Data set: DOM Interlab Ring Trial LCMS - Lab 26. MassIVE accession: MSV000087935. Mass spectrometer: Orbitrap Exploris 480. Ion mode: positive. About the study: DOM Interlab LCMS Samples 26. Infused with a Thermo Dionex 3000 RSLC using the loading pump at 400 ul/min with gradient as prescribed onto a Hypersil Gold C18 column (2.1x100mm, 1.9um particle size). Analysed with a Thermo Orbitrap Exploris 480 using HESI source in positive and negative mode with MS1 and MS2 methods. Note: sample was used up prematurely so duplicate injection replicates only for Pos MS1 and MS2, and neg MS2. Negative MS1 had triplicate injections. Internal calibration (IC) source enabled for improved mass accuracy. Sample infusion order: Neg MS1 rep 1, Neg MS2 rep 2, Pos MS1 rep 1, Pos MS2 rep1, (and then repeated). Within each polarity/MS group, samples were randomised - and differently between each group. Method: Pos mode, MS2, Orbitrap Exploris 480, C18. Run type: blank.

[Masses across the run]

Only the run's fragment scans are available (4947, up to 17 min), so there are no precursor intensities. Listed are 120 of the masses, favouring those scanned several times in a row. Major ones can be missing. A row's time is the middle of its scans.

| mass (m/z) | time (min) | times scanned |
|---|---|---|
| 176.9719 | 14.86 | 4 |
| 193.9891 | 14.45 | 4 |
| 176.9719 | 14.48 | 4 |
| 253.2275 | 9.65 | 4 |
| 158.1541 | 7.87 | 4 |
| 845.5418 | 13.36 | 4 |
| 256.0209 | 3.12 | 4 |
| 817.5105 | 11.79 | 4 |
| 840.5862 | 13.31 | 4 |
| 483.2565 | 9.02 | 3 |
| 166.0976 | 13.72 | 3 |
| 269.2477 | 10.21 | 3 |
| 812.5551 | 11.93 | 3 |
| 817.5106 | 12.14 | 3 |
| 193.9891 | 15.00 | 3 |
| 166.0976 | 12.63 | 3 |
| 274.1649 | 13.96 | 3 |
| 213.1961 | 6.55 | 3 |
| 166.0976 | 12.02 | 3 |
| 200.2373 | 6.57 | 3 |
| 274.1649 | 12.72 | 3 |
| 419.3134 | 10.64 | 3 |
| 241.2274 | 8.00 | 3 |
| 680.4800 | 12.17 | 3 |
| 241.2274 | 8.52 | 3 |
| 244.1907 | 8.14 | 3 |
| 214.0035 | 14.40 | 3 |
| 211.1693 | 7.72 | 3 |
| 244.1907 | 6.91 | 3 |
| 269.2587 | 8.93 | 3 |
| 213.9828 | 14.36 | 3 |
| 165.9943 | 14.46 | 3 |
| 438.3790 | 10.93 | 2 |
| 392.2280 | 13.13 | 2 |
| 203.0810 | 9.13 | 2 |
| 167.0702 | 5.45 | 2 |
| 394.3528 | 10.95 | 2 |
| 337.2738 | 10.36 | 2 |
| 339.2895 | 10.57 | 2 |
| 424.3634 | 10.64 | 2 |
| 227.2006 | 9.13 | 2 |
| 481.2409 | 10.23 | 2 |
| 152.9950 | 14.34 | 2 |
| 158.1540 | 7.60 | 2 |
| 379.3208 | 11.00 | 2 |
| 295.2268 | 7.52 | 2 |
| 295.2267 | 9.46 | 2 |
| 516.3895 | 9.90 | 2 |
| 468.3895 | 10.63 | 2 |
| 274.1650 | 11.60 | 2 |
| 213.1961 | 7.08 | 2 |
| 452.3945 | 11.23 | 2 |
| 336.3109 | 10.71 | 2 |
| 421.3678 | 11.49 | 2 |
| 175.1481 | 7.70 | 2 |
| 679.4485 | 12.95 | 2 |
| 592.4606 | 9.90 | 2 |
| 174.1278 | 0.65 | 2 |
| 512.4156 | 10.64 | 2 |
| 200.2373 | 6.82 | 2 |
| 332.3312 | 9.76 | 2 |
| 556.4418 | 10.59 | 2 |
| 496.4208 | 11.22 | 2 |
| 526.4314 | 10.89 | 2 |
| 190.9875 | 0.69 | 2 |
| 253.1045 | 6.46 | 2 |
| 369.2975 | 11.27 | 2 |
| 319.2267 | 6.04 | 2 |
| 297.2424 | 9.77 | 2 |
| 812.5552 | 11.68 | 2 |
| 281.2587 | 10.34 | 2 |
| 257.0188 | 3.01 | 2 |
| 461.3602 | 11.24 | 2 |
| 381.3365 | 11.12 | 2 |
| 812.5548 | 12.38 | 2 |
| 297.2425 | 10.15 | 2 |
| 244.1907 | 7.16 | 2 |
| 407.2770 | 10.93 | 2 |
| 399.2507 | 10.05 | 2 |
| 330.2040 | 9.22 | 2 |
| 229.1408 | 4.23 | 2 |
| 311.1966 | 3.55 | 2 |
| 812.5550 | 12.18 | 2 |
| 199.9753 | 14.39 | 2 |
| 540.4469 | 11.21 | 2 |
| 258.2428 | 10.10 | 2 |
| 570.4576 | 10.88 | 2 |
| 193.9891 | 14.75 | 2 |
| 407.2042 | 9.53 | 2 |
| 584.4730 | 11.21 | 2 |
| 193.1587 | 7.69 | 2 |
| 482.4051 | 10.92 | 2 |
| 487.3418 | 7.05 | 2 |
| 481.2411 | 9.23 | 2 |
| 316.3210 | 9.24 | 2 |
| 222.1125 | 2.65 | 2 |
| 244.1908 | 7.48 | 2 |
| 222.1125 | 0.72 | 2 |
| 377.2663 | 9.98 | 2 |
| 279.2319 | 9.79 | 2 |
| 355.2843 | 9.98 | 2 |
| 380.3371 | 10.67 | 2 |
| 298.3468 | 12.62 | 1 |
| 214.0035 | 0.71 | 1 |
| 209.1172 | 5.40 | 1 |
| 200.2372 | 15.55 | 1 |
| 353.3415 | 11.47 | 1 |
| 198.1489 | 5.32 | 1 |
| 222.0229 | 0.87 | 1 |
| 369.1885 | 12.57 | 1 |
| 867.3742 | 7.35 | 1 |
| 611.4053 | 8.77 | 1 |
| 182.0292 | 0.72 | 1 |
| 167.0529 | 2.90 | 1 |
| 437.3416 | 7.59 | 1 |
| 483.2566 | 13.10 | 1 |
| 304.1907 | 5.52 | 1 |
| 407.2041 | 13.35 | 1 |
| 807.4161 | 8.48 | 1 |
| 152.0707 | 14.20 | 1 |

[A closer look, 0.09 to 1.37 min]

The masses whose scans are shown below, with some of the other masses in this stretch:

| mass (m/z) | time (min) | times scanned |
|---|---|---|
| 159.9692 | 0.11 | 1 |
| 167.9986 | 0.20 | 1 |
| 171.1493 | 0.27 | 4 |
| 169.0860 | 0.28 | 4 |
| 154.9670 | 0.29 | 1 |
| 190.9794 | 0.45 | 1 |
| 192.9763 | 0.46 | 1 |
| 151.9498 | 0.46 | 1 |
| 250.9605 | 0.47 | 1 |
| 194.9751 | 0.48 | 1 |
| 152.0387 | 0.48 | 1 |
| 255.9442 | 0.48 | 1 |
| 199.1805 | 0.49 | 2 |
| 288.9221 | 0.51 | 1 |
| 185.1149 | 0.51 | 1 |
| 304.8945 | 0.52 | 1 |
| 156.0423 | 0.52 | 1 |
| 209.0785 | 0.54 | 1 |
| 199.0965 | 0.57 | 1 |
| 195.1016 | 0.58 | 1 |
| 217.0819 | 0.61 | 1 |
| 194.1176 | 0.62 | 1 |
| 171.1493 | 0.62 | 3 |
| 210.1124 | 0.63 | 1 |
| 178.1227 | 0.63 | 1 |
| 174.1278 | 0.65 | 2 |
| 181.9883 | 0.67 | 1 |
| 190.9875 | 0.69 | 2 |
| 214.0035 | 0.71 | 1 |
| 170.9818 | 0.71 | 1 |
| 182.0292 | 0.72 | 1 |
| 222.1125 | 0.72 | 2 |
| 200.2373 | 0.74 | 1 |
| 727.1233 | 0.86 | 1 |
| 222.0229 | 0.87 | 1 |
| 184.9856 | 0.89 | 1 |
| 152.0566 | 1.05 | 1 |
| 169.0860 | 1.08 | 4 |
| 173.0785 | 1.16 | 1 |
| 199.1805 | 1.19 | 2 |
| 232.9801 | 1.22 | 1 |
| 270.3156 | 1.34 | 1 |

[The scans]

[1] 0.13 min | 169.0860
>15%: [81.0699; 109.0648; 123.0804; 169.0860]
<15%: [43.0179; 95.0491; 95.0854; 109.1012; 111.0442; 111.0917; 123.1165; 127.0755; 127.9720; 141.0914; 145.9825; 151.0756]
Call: Fragment formulas: 109.0648 C7H9O+, 81.0699 C6H9+. Likely formula C9H12O3 ([M+H]+, ion C9H13O3+).
Ranked candidates for C9H12O3 [M+H]+: 3-methyl-2-(3-oxobutyl)-2H-furan-5-one, CC(=O)CCC1OC(=O)C=C1C: 27%; 3,5-dimethyl-5-(2-oxopropyl)furan-2-one, CC(=O)CC1(C)C=C(C)C(=O)O1: 14%; CC(=O)CCC1=C(C)COC1=O (in silico): 5%; other: 54%

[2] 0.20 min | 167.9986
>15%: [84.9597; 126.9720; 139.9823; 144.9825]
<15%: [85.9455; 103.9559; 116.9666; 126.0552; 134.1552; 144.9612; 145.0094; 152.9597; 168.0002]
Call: Reads as inorganic or metal-containing ion.

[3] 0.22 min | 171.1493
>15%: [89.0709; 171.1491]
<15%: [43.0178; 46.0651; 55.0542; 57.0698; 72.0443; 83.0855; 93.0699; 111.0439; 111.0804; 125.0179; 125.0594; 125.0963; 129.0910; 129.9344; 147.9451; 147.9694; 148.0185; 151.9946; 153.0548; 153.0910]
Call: Fragment formulas: 89.0709 C3H9N2O+, 72.0443 C3H6NO+, 46.0651 C2H8N+. Likely formula C9H18N2O ([M+H]+, ion C9H19N2O+).
Ranked candidates for C9H18N2O [M+H]+: 3-Cyclohexyl-1,1-dimethylurea, CN(C)C(=O)NC1CCCCC1: 44%; other: 56%

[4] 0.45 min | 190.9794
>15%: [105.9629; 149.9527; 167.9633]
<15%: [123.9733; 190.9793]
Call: Reads as inorganic or metal-containing ion.

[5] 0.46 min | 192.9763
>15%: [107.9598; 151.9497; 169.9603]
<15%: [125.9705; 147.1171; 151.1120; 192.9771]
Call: Probably not a sample metabolite as such: calcium adduct ion, CaC3H4N3O3Na+.

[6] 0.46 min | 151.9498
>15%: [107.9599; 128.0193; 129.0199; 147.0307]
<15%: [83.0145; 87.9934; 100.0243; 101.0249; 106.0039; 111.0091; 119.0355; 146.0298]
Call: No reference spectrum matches. No confident formula. Precursor loses CO2 to 107.9599.

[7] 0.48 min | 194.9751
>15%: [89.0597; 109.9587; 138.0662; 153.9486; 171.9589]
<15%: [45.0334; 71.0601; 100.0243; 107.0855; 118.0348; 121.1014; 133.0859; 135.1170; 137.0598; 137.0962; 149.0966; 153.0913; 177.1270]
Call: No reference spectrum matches. No confident formula.

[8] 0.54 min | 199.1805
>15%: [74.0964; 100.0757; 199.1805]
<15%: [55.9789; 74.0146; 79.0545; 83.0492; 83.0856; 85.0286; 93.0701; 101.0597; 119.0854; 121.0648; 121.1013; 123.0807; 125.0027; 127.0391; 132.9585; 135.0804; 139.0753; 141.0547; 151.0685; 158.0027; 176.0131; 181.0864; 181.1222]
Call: Assigned product ions: 121.1013 C9H13+, 100.0757 C5H10NO+, 83.0492 C5H7O+, 74.0964 C4H12N+. Likely formula C11H22N2O ([M+H]+, ion C11H23N2O+).
Ranked candidates for C11H22N2O [M+H]+: 3-cyclohexyl-1,1-diethylurea, CCN(CC)C(=O)NC1CCCCC1: 24%; 3-(cyclopentylmethyl)-1,1-diethylurea, CCN(CC)C(=O)NCC1CCCC1: 6%; other: 70%

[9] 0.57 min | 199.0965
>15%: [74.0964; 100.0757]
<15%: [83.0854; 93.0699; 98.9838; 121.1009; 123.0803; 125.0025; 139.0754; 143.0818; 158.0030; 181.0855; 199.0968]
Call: Assigned ions: 181.0855 C10H13O3+, 139.0754 C8H11O2+. Likely formula C10H14O4 ([M+H]+, ion C10H15O4+). Much of the strong signal is not assigned to this ion.

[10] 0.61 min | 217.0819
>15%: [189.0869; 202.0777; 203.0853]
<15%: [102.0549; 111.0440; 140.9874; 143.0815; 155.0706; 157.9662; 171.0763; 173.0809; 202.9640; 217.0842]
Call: Best ion formula, uncertain: C8H13N2O5+. The call may need more than this one scan.

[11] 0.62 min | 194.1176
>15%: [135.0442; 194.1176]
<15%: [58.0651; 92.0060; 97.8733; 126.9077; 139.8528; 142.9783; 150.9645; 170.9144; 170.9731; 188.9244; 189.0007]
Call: Fragments: 135.0442 C8H7O2+, 58.0651 C3H8N+. Likely formula C11H15NO2 ([M+H]+, ion C11H16NO2+).
Ranked candidates for C11H15NO2 [M+H]+: 1,3-Benzodioxolylbutanamine, CCC(N)Cc1ccc2c(c1)OCO2: 9%; CNC(C)Cc1cccc(C(=O)O)c1 (in silico): 3%; other: 88%

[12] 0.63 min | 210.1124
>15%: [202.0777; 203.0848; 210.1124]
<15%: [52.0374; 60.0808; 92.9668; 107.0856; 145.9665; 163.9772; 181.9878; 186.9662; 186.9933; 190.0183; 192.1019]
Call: Composition C11H16NO3+; not identified further. This ion alone may not settle the call. Much of the strong signal is not assigned to this ion.

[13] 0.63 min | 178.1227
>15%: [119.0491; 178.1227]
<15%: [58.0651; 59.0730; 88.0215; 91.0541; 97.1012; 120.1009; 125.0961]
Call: Composition C11H16NO+; not identified further.

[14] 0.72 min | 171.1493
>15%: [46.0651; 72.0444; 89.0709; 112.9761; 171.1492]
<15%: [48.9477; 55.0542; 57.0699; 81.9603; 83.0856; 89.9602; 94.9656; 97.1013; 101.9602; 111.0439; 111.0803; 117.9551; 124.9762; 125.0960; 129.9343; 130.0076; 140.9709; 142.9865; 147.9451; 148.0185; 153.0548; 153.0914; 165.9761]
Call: Peaks explained: 89.0709 C3H9N2O+, 46.0651 C2H8N+. Likely formula C9H18N2O ([M+H]+, ion C9H19N2O+).

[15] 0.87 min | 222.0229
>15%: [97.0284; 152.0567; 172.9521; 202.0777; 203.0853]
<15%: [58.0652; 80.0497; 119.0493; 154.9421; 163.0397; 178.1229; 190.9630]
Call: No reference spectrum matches. No confident formula. Small ions: 97.0284 C5H5O2+.

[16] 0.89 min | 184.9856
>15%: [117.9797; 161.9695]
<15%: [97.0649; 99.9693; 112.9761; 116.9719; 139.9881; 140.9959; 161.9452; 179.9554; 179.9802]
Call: Reads as inorganic or metal-containing ion.

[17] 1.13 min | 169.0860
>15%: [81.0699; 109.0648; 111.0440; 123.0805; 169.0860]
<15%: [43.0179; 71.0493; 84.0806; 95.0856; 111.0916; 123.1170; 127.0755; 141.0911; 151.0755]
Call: Fragments: 111.0440 C6H7O2+, 109.0648 C7H9O+, 81.0699 C6H9+. Likely formula C9H12O3 ([M+H]+, ion C9H13O3+).
Ranked candidates for C9H12O3 [M+H]+: 3-methyl-2-(3-oxobutyl)-2H-furan-5-one, CC(=O)CCC1OC(=O)C=C1C: 14%; 3,5-dimethyl-5-(2-oxopropyl)furan-2-one, CC(=O)CC1(C)C=C(C)C(=O)O1: 14%; CC(=O)CCC1=C(C)COC1=O (in silico): 5%; other: 67%

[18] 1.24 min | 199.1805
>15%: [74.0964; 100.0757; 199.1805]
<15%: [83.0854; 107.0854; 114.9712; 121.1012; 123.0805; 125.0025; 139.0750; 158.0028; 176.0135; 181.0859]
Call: Assigned ions: 100.0757 C5H10NO+, 74.0964 C4H12N+. Likely formula C11H22N2O ([M+H]+, ion C11H23N2O+). Class: Organic carbonic acids and derivatives.
Ranked candidates for C11H22N2O [M+H]+: 3-cyclohexyl-1,1-diethylurea, CCN(CC)C(=O)NC1CCCCC1: 25%; 3-(cyclopentylmethyl)-1,1-diethylurea, CCN(CC)C(=O)NCC1CCCC1: 6%; other: 69%

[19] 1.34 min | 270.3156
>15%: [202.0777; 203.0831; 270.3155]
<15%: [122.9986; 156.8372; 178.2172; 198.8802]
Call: Best ion formula, uncertain: C18H40N+. Much of the strong signal is not assigned to this ion.

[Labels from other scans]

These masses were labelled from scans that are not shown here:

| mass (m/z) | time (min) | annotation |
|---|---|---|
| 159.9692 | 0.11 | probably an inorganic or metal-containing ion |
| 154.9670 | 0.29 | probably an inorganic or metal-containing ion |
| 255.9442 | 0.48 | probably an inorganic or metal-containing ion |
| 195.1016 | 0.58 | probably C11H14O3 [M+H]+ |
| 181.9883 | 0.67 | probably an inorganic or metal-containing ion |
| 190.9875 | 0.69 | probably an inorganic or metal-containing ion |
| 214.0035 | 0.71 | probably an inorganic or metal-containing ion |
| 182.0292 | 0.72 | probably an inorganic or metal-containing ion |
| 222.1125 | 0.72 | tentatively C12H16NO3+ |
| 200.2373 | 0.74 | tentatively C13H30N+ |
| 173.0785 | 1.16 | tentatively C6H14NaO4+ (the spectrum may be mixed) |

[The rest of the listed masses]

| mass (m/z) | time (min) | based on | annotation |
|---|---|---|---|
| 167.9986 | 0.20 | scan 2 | probably an inorganic or metal-containing ion |
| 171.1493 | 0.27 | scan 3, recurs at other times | probably C9H18N2O [M+H]+ (perhaps background, or a peak's tail) |
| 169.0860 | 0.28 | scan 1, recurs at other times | probably C9H12O3 [M+H]+ (perhaps background, or a peak's tail) |
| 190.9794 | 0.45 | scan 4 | probably an inorganic or metal-containing ion |
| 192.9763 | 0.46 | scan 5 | probably a calcium adduct ion |
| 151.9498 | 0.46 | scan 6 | unlabelled |
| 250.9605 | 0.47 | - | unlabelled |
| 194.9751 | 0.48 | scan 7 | unlabelled |
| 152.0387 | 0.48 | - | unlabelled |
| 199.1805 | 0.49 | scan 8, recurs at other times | probably C11H22N2O [M+H]+ (perhaps background, or a peak's tail) |
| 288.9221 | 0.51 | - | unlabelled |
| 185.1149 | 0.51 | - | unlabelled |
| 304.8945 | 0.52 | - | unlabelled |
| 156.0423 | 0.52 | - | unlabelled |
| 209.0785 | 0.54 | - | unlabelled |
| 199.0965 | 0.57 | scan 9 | probably C10H14O4 [M+H]+ (the spectrum may be mixed) |
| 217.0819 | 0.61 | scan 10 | tentatively C8H13N2O5+ |
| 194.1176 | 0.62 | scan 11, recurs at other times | probably C11H15NO2 [M+H]+ (perhaps background, or a peak's tail) |
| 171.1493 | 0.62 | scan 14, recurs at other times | probably C9H18N2O [M+H]+ (perhaps background, or a peak's tail) |
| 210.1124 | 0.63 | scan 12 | probably C11H16NO3+ (the spectrum may be mixed) |
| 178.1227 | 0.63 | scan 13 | C11H16NO+ |
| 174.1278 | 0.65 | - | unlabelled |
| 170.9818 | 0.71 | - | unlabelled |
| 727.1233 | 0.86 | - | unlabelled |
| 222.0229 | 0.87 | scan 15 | unlabelled |
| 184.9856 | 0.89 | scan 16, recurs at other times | probably an inorganic or metal-containing ion (perhaps background, or a peak's tail) |
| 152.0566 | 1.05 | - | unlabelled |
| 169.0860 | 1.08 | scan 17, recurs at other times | probably C9H12O3 [M+H]+ (perhaps background, or a peak's tail) |
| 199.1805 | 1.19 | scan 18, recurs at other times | probably C11H22N2O [M+H]+ (perhaps background, or a peak's tail) |
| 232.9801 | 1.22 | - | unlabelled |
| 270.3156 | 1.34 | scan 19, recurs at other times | tentatively C18H40N+ (the spectrum may be mixed) (perhaps background, or a peak's tail) |